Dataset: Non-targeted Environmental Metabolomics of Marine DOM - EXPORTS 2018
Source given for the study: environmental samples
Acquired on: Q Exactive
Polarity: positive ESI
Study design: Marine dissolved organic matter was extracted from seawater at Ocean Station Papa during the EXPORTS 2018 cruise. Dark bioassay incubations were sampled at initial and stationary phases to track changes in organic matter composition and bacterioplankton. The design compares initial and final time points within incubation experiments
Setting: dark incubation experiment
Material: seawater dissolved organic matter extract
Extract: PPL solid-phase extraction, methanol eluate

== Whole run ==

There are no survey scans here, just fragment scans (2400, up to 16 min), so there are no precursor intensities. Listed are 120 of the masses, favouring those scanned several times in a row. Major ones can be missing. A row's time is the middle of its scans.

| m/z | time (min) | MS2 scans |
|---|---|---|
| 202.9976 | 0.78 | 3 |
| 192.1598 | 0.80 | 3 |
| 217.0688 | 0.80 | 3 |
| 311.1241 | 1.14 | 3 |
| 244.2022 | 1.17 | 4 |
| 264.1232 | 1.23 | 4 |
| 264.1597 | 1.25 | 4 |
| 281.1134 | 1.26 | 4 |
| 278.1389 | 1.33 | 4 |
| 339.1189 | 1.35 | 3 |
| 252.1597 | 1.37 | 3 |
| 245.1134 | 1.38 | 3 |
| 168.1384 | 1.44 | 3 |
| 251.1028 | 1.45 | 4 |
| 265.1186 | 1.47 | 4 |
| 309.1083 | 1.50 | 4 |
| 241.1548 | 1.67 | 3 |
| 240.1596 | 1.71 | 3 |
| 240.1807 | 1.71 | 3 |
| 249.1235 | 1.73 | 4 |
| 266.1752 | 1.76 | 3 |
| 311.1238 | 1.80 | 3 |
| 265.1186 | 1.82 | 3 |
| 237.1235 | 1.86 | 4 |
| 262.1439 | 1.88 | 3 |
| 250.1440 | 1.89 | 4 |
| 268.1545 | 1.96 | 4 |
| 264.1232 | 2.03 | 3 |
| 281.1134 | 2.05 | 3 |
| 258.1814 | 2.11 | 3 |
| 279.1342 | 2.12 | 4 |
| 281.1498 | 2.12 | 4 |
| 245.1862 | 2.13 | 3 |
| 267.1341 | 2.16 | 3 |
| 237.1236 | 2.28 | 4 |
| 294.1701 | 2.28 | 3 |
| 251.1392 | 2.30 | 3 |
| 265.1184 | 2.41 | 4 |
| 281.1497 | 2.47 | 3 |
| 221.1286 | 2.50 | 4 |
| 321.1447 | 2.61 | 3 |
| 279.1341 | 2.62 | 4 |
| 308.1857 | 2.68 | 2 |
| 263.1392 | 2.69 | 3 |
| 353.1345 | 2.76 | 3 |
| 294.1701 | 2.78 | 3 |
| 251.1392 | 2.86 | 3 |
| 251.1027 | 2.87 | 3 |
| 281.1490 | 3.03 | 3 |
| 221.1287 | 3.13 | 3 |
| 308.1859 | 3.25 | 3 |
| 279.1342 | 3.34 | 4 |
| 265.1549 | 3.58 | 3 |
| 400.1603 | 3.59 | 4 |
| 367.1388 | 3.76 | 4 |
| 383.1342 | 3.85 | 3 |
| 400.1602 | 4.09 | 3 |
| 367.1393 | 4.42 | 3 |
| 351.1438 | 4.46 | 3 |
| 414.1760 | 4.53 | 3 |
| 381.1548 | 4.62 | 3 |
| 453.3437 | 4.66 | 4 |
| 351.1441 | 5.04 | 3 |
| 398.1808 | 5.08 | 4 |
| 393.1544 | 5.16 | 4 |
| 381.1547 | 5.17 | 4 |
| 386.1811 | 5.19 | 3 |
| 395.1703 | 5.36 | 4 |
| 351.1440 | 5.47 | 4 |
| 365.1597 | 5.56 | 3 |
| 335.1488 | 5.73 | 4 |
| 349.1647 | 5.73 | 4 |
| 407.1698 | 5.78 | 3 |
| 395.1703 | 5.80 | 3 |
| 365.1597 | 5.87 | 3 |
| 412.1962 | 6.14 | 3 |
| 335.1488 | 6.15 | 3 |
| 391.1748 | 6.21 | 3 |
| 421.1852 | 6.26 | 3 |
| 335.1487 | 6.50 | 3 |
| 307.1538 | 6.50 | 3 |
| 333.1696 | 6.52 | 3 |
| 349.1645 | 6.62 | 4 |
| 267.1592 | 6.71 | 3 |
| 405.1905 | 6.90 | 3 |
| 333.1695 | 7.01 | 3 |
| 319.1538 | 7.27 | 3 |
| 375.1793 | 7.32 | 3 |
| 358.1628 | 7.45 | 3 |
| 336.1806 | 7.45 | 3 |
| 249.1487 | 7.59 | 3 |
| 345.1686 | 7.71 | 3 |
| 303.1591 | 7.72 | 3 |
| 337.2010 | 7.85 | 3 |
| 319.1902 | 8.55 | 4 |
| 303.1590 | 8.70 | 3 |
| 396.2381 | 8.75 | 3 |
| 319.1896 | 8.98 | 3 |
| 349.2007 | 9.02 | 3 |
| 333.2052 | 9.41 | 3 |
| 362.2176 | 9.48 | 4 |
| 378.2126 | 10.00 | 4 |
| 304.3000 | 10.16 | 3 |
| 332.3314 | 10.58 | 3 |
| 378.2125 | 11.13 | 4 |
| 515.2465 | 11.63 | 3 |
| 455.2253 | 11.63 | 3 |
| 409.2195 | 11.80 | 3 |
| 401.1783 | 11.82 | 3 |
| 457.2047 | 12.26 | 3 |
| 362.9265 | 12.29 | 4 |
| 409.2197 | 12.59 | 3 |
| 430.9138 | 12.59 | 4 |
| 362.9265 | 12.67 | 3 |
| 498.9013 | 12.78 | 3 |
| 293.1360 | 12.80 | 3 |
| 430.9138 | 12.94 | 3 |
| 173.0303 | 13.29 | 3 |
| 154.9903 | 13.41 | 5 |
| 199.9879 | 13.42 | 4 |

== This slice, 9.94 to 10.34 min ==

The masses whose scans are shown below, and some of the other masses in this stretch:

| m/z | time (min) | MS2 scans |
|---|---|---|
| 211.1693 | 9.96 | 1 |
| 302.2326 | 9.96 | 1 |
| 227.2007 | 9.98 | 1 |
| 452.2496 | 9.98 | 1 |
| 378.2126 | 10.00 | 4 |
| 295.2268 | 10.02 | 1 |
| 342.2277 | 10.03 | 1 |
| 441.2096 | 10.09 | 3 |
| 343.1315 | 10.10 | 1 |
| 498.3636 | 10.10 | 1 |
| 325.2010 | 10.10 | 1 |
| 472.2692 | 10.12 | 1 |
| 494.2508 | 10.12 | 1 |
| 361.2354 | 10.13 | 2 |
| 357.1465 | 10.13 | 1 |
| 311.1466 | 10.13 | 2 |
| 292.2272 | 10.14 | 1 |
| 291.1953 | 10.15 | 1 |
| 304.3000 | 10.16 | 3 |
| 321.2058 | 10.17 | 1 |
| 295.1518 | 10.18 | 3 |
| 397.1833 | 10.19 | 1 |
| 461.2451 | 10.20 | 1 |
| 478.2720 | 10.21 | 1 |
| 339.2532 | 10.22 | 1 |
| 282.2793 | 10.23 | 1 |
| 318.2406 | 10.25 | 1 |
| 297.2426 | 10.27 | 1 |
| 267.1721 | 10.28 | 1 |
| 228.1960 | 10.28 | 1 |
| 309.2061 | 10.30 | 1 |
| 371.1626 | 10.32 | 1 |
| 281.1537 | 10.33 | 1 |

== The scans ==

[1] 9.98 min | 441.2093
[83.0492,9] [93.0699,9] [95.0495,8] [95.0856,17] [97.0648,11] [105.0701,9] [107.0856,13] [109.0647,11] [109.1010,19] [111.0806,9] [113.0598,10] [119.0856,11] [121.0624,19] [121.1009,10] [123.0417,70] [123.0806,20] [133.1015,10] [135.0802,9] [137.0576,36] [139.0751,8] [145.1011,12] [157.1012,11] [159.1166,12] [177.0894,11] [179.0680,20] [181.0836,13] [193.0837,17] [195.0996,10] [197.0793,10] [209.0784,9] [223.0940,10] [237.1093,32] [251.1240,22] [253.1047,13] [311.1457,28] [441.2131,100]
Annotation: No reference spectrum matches. Formula candidates: C20H34NaO9+, score 0.22. Fragments with one fitting formula: 159.1166 C12H15+, 157.1012 C12H13+, 145.1011 C11H13+, 135.0802 C9H11O+, 133.1015 C10H13+, 121.1009 C9H13+, 119.0856 C9H11+, 113.0598 C6H9O2+, 111.0806 C7H11O+, 109.1010 C8H13+, 109.0647 C7H9O+, 107.0856 C8H11+, 105.0701 C8H9+, 97.0648 C6H9O+, 95.0856 C7H11+, 95.0495 C6H7O+, 93.0699 C7H9+, 83.0492 C5H7O+.

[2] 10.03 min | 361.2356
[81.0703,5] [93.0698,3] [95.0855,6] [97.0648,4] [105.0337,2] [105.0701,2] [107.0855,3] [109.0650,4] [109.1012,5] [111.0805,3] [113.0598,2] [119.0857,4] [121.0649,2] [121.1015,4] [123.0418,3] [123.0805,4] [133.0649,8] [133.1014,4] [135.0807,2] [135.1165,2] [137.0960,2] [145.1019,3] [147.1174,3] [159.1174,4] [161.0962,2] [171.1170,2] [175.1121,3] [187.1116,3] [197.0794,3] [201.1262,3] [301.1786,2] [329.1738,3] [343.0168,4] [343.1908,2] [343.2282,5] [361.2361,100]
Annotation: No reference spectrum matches. Formula candidates: C20H34NaO4+, score 0.33. Fragments with one fitting formula: 171.1170 C13H15+, 159.1174 C12H15+, 147.1174 C11H15+, 137.0960 C9H13O+, 135.1165 C10H15+, 135.0807 C9H11O+, 133.1014 C10H13+, 121.1015 C9H13+, 121.0649 C8H9O+, 119.0857 C9H11+, 113.0598 C6H9O2+, 111.0805 C7H11O+, 109.1012 C8H13+, 109.0650 C7H9O+, 107.0855 C8H11+, 105.0701 C8H9+, 97.0648 C6H9O+, 95.0855 C7H11+, 93.0698 C7H9+, 81.0703 C6H9+.

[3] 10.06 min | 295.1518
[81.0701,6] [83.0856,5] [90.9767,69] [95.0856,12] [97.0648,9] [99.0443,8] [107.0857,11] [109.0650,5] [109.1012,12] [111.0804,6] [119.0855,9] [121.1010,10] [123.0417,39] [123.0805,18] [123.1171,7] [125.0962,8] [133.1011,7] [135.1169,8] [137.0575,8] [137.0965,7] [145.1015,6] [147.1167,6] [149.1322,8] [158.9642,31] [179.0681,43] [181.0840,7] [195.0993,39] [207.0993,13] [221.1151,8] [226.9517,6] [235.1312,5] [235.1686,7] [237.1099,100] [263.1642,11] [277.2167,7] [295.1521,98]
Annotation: Tentative composition C14H24NaO5+. Estimated probability 0.58.
Peak assignments:
81.0701: C6H9+
83.0856: C6H11+
95.0856: C7H11+
97.0648: C6H9O+ (loss of C8H15NaO4)
99.0443: C5H7O2+ (loss of C9H17NaO3)
107.0857: C8H11+ (loss of C6H13NaO5)
109.0650: C7H9O+ (loss of C7H15NaO4)
109.1012: C8H13+ (loss of C6H11NaO5)
111.0804: C7H11O+ (loss of C7H13NaO4)
119.0855: C9H11+
121.1010: C9H13+ (loss of C5H11NaO5)
123.0417: C5H8NaO2+ (loss of C9H16O3)
123.1171: C9H15+ (loss of C5H9NaO5)
125.0962: C8H13O+ (loss of C6H11NaO4)
133.1011: C10H13+
135.1169: C10H15+ (loss of C4H9NaO5)
137.0575: C6H10NaO2+ (loss of C8H14O3)
137.0965: C9H13O+ (loss of C5H11NaO4)
145.1015: C11H13+
147.1167: C11H15+
149.1322: C11H17+ (loss of C3H7NaO5)
179.0681: C8H12NaO3+ (loss of C6H12O2)
181.0840: C8H14NaO3+ (loss of C6H10O2)
195.0993: C9H16NaO3+ (loss of C5H8O2)
207.0993: C10H16NaO3+ (loss of C4H8O2)
221.1151: C11H18NaO3+ (loss of C3H6O2)
235.1312: C12H20NaO3+ (loss of C2H4O2)
237.1099: C11H18NaO4+ (loss of C3H6O)
295.1521: precursor

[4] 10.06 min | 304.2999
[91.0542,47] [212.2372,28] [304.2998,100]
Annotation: [M]+ of C21H38N: Benzododecinium, CCCCCCCCCCCC[N+](C)(C)Cc1ccccc1, or an isomer much like it. Estimated probability 0.97.
Peak assignments:
91.0542: C7H7+
212.2372: C14H30N+ (loss of C7H8)
304.2998: precursor

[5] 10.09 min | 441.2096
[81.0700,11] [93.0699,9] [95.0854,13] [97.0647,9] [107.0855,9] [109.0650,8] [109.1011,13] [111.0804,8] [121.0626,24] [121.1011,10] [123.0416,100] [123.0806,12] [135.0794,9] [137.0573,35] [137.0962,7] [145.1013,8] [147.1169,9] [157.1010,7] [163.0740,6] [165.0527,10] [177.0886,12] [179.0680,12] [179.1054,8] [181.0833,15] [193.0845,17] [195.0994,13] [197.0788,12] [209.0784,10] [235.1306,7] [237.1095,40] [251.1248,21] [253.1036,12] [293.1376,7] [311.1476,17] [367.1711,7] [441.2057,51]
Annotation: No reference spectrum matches. Formula candidates: C20H34NaO9+, score 0.25. Fragments with one fitting formula: 157.1010 C12H13+, 147.1169 C11H15+, 145.1013 C11H13+, 137.0962 C9H13O+, 121.1011 C9H13+, 111.0804 C7H11O+, 109.1011 C8H13+, 109.0650 C7H9O+, 107.0855 C8H11+, 97.0647 C6H9O+, 95.0854 C7H11+, 93.0699 C7H9+, 81.0700 C6H9+.

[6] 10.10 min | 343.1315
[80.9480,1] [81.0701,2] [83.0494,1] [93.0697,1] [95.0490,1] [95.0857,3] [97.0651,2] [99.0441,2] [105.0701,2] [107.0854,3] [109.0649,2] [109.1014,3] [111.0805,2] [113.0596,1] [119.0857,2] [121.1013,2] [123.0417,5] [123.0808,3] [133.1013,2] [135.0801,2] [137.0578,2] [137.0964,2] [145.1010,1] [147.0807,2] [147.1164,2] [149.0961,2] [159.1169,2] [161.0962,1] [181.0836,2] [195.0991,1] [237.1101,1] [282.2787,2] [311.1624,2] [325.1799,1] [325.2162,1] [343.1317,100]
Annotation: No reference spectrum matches. No formula scored well. Fragments with one fitting formula: 159.1169 C12H15+, 149.0961 C10H13O+, 147.1164 C11H15+, 145.1010 C11H13+, 137.0964 C9H13O+, 135.0801 C9H11O+, 133.1013 C10H13+, 121.1013 C9H13+, 119.0857 C9H11+, 113.0596 C6H9O2+, 111.0805 C7H11O+, 109.1014 C8H13+, 109.0649 C7H9O+, 107.0854 C8H11+, 105.0701 C8H9+, 99.0441 C5H7O2+, 97.0651 C6H9O+, 95.0857 C7H11+, 95.0490 C6H7O+, 93.0697 C7H9+, 83.0494 C5H7O+, 81.0701 C6H9+.

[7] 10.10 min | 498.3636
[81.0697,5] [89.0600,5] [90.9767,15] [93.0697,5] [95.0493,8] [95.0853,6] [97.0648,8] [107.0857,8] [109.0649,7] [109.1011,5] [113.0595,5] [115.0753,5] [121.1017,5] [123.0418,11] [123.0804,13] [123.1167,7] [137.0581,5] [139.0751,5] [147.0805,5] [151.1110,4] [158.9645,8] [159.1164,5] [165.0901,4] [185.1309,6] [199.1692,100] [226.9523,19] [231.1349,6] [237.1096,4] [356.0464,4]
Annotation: Tentatively CCCCCCCCCC(=O)OCCOCCOCCOCCOCCOCCOCCO (C24H48O9, [M+NH4]+). Estimated probability 0.55. Likely class: Fatty Acyls.
Peak assignments:
81.0697: C6H9+
89.0600: C4H9O2+
93.0697: C7H9+
95.0493: C6H7O+
95.0853: C7H11+
97.0648: C6H9O+
107.0857: C8H11+
109.0649: C7H9O+
109.1011: C8H13+
113.0595: C6H9O2+
115.0753: C6H11O2+
121.1017: C9H13+
123.1167: C9H15+
139.0751: C8H11O2+
147.0805: C10H11O+
151.1110: C10H15O+
159.1164: C12H15+
165.0901: C10H13O2+
199.1692: C12H23O2+
Possible structures for C24H48O9 [M+NH4]+ (probability):
0.55 CCCCCCCCCC(=O)OCCOCCOCCOCCOCCOCCOCCO
0.45 something else

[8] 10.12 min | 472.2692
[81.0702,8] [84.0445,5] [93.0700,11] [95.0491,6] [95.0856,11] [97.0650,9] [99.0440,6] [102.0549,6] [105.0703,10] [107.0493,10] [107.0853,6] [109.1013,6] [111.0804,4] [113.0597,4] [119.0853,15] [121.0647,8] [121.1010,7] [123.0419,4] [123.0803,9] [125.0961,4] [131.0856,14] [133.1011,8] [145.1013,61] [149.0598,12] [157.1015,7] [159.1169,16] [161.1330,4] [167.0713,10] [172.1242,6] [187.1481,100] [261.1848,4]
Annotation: Tentative composition C27H38NO6+. Estimated probability 0.72.
Peak assignments:
81.0702: C6H9+
93.0700: C7H9+
95.0491: C6H7O+
95.0856: C7H11+
97.0650: C6H9O+
99.0440: C5H7O2+
105.0703: C8H9+
107.0493: C7H7O+
107.0853: C8H11+
109.1013: C8H13+
111.0804: C7H11O+
113.0597: C6H9O2+
119.0853: C9H11+
121.0647: C8H9O+
121.1010: C9H13+
125.0961: C8H13O+
131.0856: C10H11+
133.1011: C10H13+
145.1013: C11H13+
149.0598: C9H9O2+
157.1015: C12H13+
159.1169: C12H15+
161.1330: C12H17+
167.0713: C9H11O3+
187.1481: C14H19+
261.1848: C17H25O2+

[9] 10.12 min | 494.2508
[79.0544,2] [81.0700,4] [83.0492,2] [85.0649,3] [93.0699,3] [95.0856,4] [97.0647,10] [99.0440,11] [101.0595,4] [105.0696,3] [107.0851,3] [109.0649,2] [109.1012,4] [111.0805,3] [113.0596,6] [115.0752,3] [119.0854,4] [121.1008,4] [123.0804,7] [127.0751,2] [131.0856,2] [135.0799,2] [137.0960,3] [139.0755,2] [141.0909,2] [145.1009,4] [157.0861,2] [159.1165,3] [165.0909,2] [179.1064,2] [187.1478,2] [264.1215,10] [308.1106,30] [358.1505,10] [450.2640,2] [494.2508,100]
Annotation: Tentative composition C27H37NNaO6+. Another ion of the same compound would help confirm this. Estimated probability 0.71.
Peak assignments:
79.0544: C6H7+
81.0700: C6H9+
83.0492: C5H7O+
85.0649: C5H9O+
93.0699: C7H9+
95.0856: C7H11+
97.0647: C6H9O+
99.0440: C5H7O2+
101.0595: C5H9O2+
105.0696: C8H9+
107.0851: C8H11+
109.0649: C7H9O+
109.1012: C8H13+
111.0805: C7H11O+
113.0596: C6H9O2+
115.0752: C6H11O2+
119.0854: C9H11+
121.1008: C9H13+
127.0751: C7H11O2+
131.0856: C10H11+
135.0799: C9H11O+
137.0960: C9H13O+
139.0755: C8H11O2+
141.0909: C8H13O2+
145.1009: C11H13+
157.0861: C8H13O3+
159.1165: C12H15+
165.0909: C10H13O2+
179.1064: C11H15O2+
187.1478: C14H19+
264.1215: C12H19NNaO4+
308.1106: C13H19NNaO6+ (loss of C14H18)
494.2508: precursor

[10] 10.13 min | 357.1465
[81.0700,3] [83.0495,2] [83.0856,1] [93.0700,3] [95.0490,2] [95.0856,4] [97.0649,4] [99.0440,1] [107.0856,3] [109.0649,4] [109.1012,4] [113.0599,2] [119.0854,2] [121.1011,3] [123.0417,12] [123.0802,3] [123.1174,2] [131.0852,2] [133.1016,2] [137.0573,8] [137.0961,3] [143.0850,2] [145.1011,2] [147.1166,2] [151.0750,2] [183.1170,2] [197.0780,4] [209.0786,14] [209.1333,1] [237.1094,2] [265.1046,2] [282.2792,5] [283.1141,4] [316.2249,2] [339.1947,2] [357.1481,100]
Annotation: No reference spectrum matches. No formula scored well. Fragments with one fitting formula: 147.1166 C11H15+, 145.1011 C11H13+, 137.0961 C9H13O+, 133.1016 C10H13+, 131.0852 C10H11+, 123.1174 C9H15+, 121.1011 C9H13+, 119.0854 C9H11+, 113.0599 C6H9O2+, 109.1012 C8H13+, 109.0649 C7H9O+, 107.0856 C8H11+, 99.0440 C5H7O2+, 97.0649 C6H9O+, 95.0856 C7H11+, 95.0490 C6H7O+, 93.0700 C7H9+, 83.0856 C6H11+, 83.0495 C5H7O+, 81.0700 C6H9+.

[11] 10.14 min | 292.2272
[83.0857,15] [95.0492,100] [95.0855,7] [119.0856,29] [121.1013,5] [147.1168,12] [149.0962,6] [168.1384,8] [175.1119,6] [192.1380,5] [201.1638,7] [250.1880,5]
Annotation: Composition C18H30NO2+; not identified further. Estimated probability 0.98.
Peak assignments:
83.0857: C6H11+
95.0492: C6H7O+ (loss of C12H23NO)
95.0855: C7H11+ (loss of C11H19NO2)
119.0856: C9H11+ (loss of C9H19NO2)
121.1013: C9H13+ (loss of C9H17NO2)
147.1168: C11H15+ (loss of C7H15NO2)
149.0962: C10H13O+ (loss of C8H17NO)
168.1384: C10H18NO+ (loss of C8H12O)
175.1119: C12H15O+ (loss of C6H15NO)
192.1380: C12H18NO+ (loss of C6H12O)
201.1638: C15H21+ (loss of C3H9NO2)

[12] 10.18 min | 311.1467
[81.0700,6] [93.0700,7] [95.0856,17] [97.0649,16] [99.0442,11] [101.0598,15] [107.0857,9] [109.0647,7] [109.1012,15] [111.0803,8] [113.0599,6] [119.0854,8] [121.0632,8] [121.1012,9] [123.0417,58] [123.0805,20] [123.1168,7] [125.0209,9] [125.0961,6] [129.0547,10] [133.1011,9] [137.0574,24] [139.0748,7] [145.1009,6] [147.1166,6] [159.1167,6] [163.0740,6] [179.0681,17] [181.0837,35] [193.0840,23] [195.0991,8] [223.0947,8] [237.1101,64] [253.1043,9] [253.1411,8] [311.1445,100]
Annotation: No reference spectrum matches. Formula candidates: C14H24NaO6+, score 0.18. Fragments with one fitting formula: 159.1167 C12H15+, 147.1166 C11H15+, 145.1009 C11H13+, 133.1011 C10H13+, 129.0547 C6H9O3+, 125.0961 C8H13O+, 123.1168 C9H15+, 121.1012 C9H13+, 119.0854 C9H11+, 113.0599 C6H9O2+, 111.0803 C7H11O+, 109.1012 C8H13+, 109.0647 C7H9O+, 107.0857 C8H11+, 101.0598 C5H9O2+, 99.0442 C5H7O2+, 97.0649 C6H9O+, 95.0856 C7H11+, 93.0700 C7H9+, 81.0700 C6H9+.

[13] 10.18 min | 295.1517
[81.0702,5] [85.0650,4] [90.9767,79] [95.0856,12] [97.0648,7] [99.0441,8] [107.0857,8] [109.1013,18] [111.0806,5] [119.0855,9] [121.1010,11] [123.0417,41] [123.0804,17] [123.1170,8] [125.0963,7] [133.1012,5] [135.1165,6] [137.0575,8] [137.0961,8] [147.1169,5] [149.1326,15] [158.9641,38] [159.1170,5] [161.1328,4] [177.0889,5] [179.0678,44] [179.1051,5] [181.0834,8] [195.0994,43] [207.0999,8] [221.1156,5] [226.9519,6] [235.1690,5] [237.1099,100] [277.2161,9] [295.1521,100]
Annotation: Tentative composition C14H24NaO5+. Estimated probability 0.58.
Peak assignments:
81.0702: C6H9+
85.0650: C5H9O+
95.0856: C7H11+
97.0648: C6H9O+ (loss of C8H15NaO4)
99.0441: C5H7O2+ (loss of C9H17NaO3)
107.0857: C8H11+ (loss of C6H13NaO5)
109.1013: C8H13+ (loss of C6H11NaO5)
111.0806: C7H11O+ (loss of C7H13NaO4)
119.0855: C9H11+
121.1010: C9H13+ (loss of C5H11NaO5)
123.0417: C5H8NaO2+ (loss of C9H16O3)
123.1170: C9H15+ (loss of C5H9NaO5)
125.0963: C8H13O+ (loss of C6H11NaO4)
133.1012: C10H13+
135.1165: C10H15+ (loss of C4H9NaO5)
137.0575: C6H10NaO2+ (loss of C8H14O3)
137.0961: C9H13O+ (loss of C5H11NaO4)
147.1169: C11H15+
149.1326: C11H17+ (loss of C3H7NaO5)
159.1170: C12H15+
161.1328: C12H17+
177.0889: C9H14NaO2+ (loss of C5H10O3)
179.0678: C8H12NaO3+ (loss of C6H12O2)
179.1051: C9H16NaO2+ (loss of C5H8O3)
181.0834: C8H14NaO3+ (loss of C6H10O2)
195.0994: C9H16NaO3+ (loss of C5H8O2)
207.0999: C10H16NaO3+ (loss of C4H8O2)
221.1156: C11H18NaO3+ (loss of C3H6O2)
237.1099: C11H18NaO4+ (loss of C3H6O)
295.1521: precursor

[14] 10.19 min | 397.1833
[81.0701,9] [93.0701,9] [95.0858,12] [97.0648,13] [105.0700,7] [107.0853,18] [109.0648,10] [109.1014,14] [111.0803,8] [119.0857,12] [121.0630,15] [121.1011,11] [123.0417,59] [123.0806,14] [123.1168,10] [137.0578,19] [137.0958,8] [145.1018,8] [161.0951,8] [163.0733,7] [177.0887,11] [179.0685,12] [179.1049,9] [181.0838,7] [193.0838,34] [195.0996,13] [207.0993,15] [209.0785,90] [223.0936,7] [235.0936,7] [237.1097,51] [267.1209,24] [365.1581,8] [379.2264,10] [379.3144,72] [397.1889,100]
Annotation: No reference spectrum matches. No formula scored well. Fragments with one fitting formula: 145.1018 C11H13+, 137.0958 C9H13O+, 123.1168 C9H15+, 121.1011 C9H13+, 119.0857 C9H11+, 111.0803 C7H11O+, 109.1014 C8H13+, 109.0648 C7H9O+, 107.0853 C8H11+, 105.0700 C8H9+, 97.0648 C6H9O+, 95.0858 C7H11+, 93.0701 C7H9+, 81.0701 C6H9+.

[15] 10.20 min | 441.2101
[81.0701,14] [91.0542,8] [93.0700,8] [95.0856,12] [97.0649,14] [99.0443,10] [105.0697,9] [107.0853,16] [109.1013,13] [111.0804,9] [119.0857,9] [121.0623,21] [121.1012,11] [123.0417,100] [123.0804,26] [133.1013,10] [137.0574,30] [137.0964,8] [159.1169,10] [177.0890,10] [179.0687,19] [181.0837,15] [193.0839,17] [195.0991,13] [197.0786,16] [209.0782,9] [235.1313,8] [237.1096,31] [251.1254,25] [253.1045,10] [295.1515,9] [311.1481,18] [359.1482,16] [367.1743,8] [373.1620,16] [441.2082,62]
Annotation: Likely formula C20H34O9 ([M+Na]+, ion C20H34NaO9+). Estimated probability 0.78.
Peak assignments:
81.0701: C6H9+
91.0542: C7H7+
93.0700: C7H9+
95.0856: C7H11+
97.0649: C6H9O+
99.0443: C5H7O2+
105.0697: C8H9+
107.0853: C8H11+
109.1013: C8H13+
111.0804: C7H11O+
119.0857: C9H11+
121.0623: C6H10NaO+
121.1012: C9H13+
123.0417: C5H8NaO2+
133.1013: C10H13+
137.0574: C6H10NaO2+
137.0964: C9H13O+
159.1169: C12H15+
177.0890: C9H14NaO2+
179.0687: C8H12NaO3+
181.0837: C8H14NaO3+
193.0839: C9H14NaO3+
195.0991: C9H16NaO3+
197.0786: C8H14NaO4+
209.0782: C9H14NaO4+
235.1313: C12H20NaO3+
237.1096: C11H18NaO4+
251.1254: C12H20NaO4+ (loss of C8H14O5)
253.1045: C11H18NaO5+ (loss of C9H16O4)
295.1515: C14H24NaO5+ (loss of C6H10O4)
311.1481: C16H23O6+
367.1743: C19H27O7+
441.2082: precursor

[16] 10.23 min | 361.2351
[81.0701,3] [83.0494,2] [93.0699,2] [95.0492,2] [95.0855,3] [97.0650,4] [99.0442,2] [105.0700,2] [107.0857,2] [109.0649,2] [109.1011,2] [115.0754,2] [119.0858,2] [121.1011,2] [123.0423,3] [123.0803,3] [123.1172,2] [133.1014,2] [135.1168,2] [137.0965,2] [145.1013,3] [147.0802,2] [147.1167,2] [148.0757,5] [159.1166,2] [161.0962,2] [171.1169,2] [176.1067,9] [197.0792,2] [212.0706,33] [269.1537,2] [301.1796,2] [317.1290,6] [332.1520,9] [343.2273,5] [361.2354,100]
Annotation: Tentative composition C20H34NaO4+. This scan alone may not settle the call.

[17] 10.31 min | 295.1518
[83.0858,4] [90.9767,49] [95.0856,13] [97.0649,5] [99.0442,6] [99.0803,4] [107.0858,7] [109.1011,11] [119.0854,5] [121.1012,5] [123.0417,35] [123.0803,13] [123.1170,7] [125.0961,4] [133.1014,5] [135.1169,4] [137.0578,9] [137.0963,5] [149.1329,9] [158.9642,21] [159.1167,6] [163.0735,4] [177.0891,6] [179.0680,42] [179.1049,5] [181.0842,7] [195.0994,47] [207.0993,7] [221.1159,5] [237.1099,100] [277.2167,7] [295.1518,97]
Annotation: Tentative composition C14H24NaO5+. Estimated probability 0.58.
Peak assignments:
83.0858: C6H11+
95.0856: C7H11+
97.0649: C6H9O+ (loss of C8H15NaO4)
99.0442: C5H7O2+ (loss of C9H17NaO3)
99.0803: C6H11O+ (loss of C8H13NaO4)
107.0858: C8H11+ (loss of C6H13NaO5)
109.1011: C8H13+ (loss of C6H11NaO5)
119.0854: C9H11+
121.1012: C9H13+ (loss of C5H11NaO5)
123.0417: C5H8NaO2+ (loss of C9H16O3)
123.1170: C9H15+ (loss of C5H9NaO5)
125.0961: C8H13O+ (loss of C6H11NaO4)
133.1014: C10H13+
135.1169: C10H15+ (loss of C4H9NaO5)
137.0578: C6H10NaO2+ (loss of C8H14O3)
137.0963: C9H13O+ (loss of C5H11NaO4)
149.1329: C11H17+ (loss of C3H7NaO5)
159.1167: C12H15+
163.0735: C8H12NaO2+ (loss of C6H12O3)
177.0891: C9H14NaO2+ (loss of C5H10O3)
179.0680: C8H12NaO3+ (loss of C6H12O2)
179.1049: C9H16NaO2+ (loss of C5H8O3)
181.0842: C8H14NaO3+ (loss of C6H10O2)
195.0994: C9H16NaO3+ (loss of C5H8O2)
207.0993: C10H16NaO3+ (loss of C4H8O2)
221.1159: C11H18NaO3+ (loss of C3H6O2)
237.1099: C11H18NaO4+ (loss of C3H6O)
295.1518: precursor

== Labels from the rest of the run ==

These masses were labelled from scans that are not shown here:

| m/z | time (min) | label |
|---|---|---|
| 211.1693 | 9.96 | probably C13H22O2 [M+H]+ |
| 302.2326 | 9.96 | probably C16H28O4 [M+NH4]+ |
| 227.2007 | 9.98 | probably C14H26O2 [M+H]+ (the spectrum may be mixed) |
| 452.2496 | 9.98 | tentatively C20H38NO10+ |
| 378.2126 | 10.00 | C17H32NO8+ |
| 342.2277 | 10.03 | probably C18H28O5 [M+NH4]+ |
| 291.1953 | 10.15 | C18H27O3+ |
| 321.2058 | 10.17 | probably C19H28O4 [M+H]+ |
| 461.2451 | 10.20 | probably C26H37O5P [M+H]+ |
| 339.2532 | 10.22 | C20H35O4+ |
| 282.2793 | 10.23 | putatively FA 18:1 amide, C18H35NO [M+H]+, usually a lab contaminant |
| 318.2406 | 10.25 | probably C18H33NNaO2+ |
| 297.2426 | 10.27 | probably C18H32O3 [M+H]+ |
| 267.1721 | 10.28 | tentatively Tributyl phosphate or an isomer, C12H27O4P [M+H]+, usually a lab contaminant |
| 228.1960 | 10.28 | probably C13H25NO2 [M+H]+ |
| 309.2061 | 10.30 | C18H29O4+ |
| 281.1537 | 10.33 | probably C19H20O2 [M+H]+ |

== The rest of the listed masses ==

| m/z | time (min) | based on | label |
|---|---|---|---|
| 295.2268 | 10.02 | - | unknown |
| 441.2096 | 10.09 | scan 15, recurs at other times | probably C20H34O9 [M+Na]+ (perhaps background, or a peak's tail) |
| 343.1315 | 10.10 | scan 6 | unknown |
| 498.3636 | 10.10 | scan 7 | tentatively CCCCCCCCCC(=O)OCCOCCOCCOCCOCCOCCOCCO, C24H48O9 [M+NH4]+, usually a lab contaminant |
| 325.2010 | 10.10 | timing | probably [M+H]+ of the molecule that gives 342.2277 (C18H28O5) |
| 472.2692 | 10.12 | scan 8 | tentatively C27H38NO6+ |
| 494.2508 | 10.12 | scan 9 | tentatively C27H37NNaO6+ |
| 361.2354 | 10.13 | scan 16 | tentatively C20H34NaO4+ |
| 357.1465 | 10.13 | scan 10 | unknown |
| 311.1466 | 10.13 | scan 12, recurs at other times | unknown (perhaps background, or a peak's tail) |
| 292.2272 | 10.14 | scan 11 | C18H30NO2+ |
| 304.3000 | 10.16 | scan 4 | Benzododecinium or an isomer, C21H38N [M]+, usually a lab contaminant |
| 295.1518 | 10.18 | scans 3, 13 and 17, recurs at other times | tentatively C14H24NaO5+ (perhaps background, or a peak's tail) |
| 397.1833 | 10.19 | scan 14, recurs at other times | unknown (perhaps background, or a peak's tail) |
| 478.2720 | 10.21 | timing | probably [M+NH4]+ of the molecule that gives 461.2451 (C26H37O5P) |
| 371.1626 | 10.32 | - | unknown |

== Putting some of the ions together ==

- At 10.03 min, 2 masses probably come from one molecule, C18H28O5: 342.2277 [M+NH4]+ and 325.2010 [M+H]+.
- At 10.20 min, 2 masses probably come from one molecule, C26H37O5P: 461.2451 [M+H]+ and 478.2720 [M+NH4]+.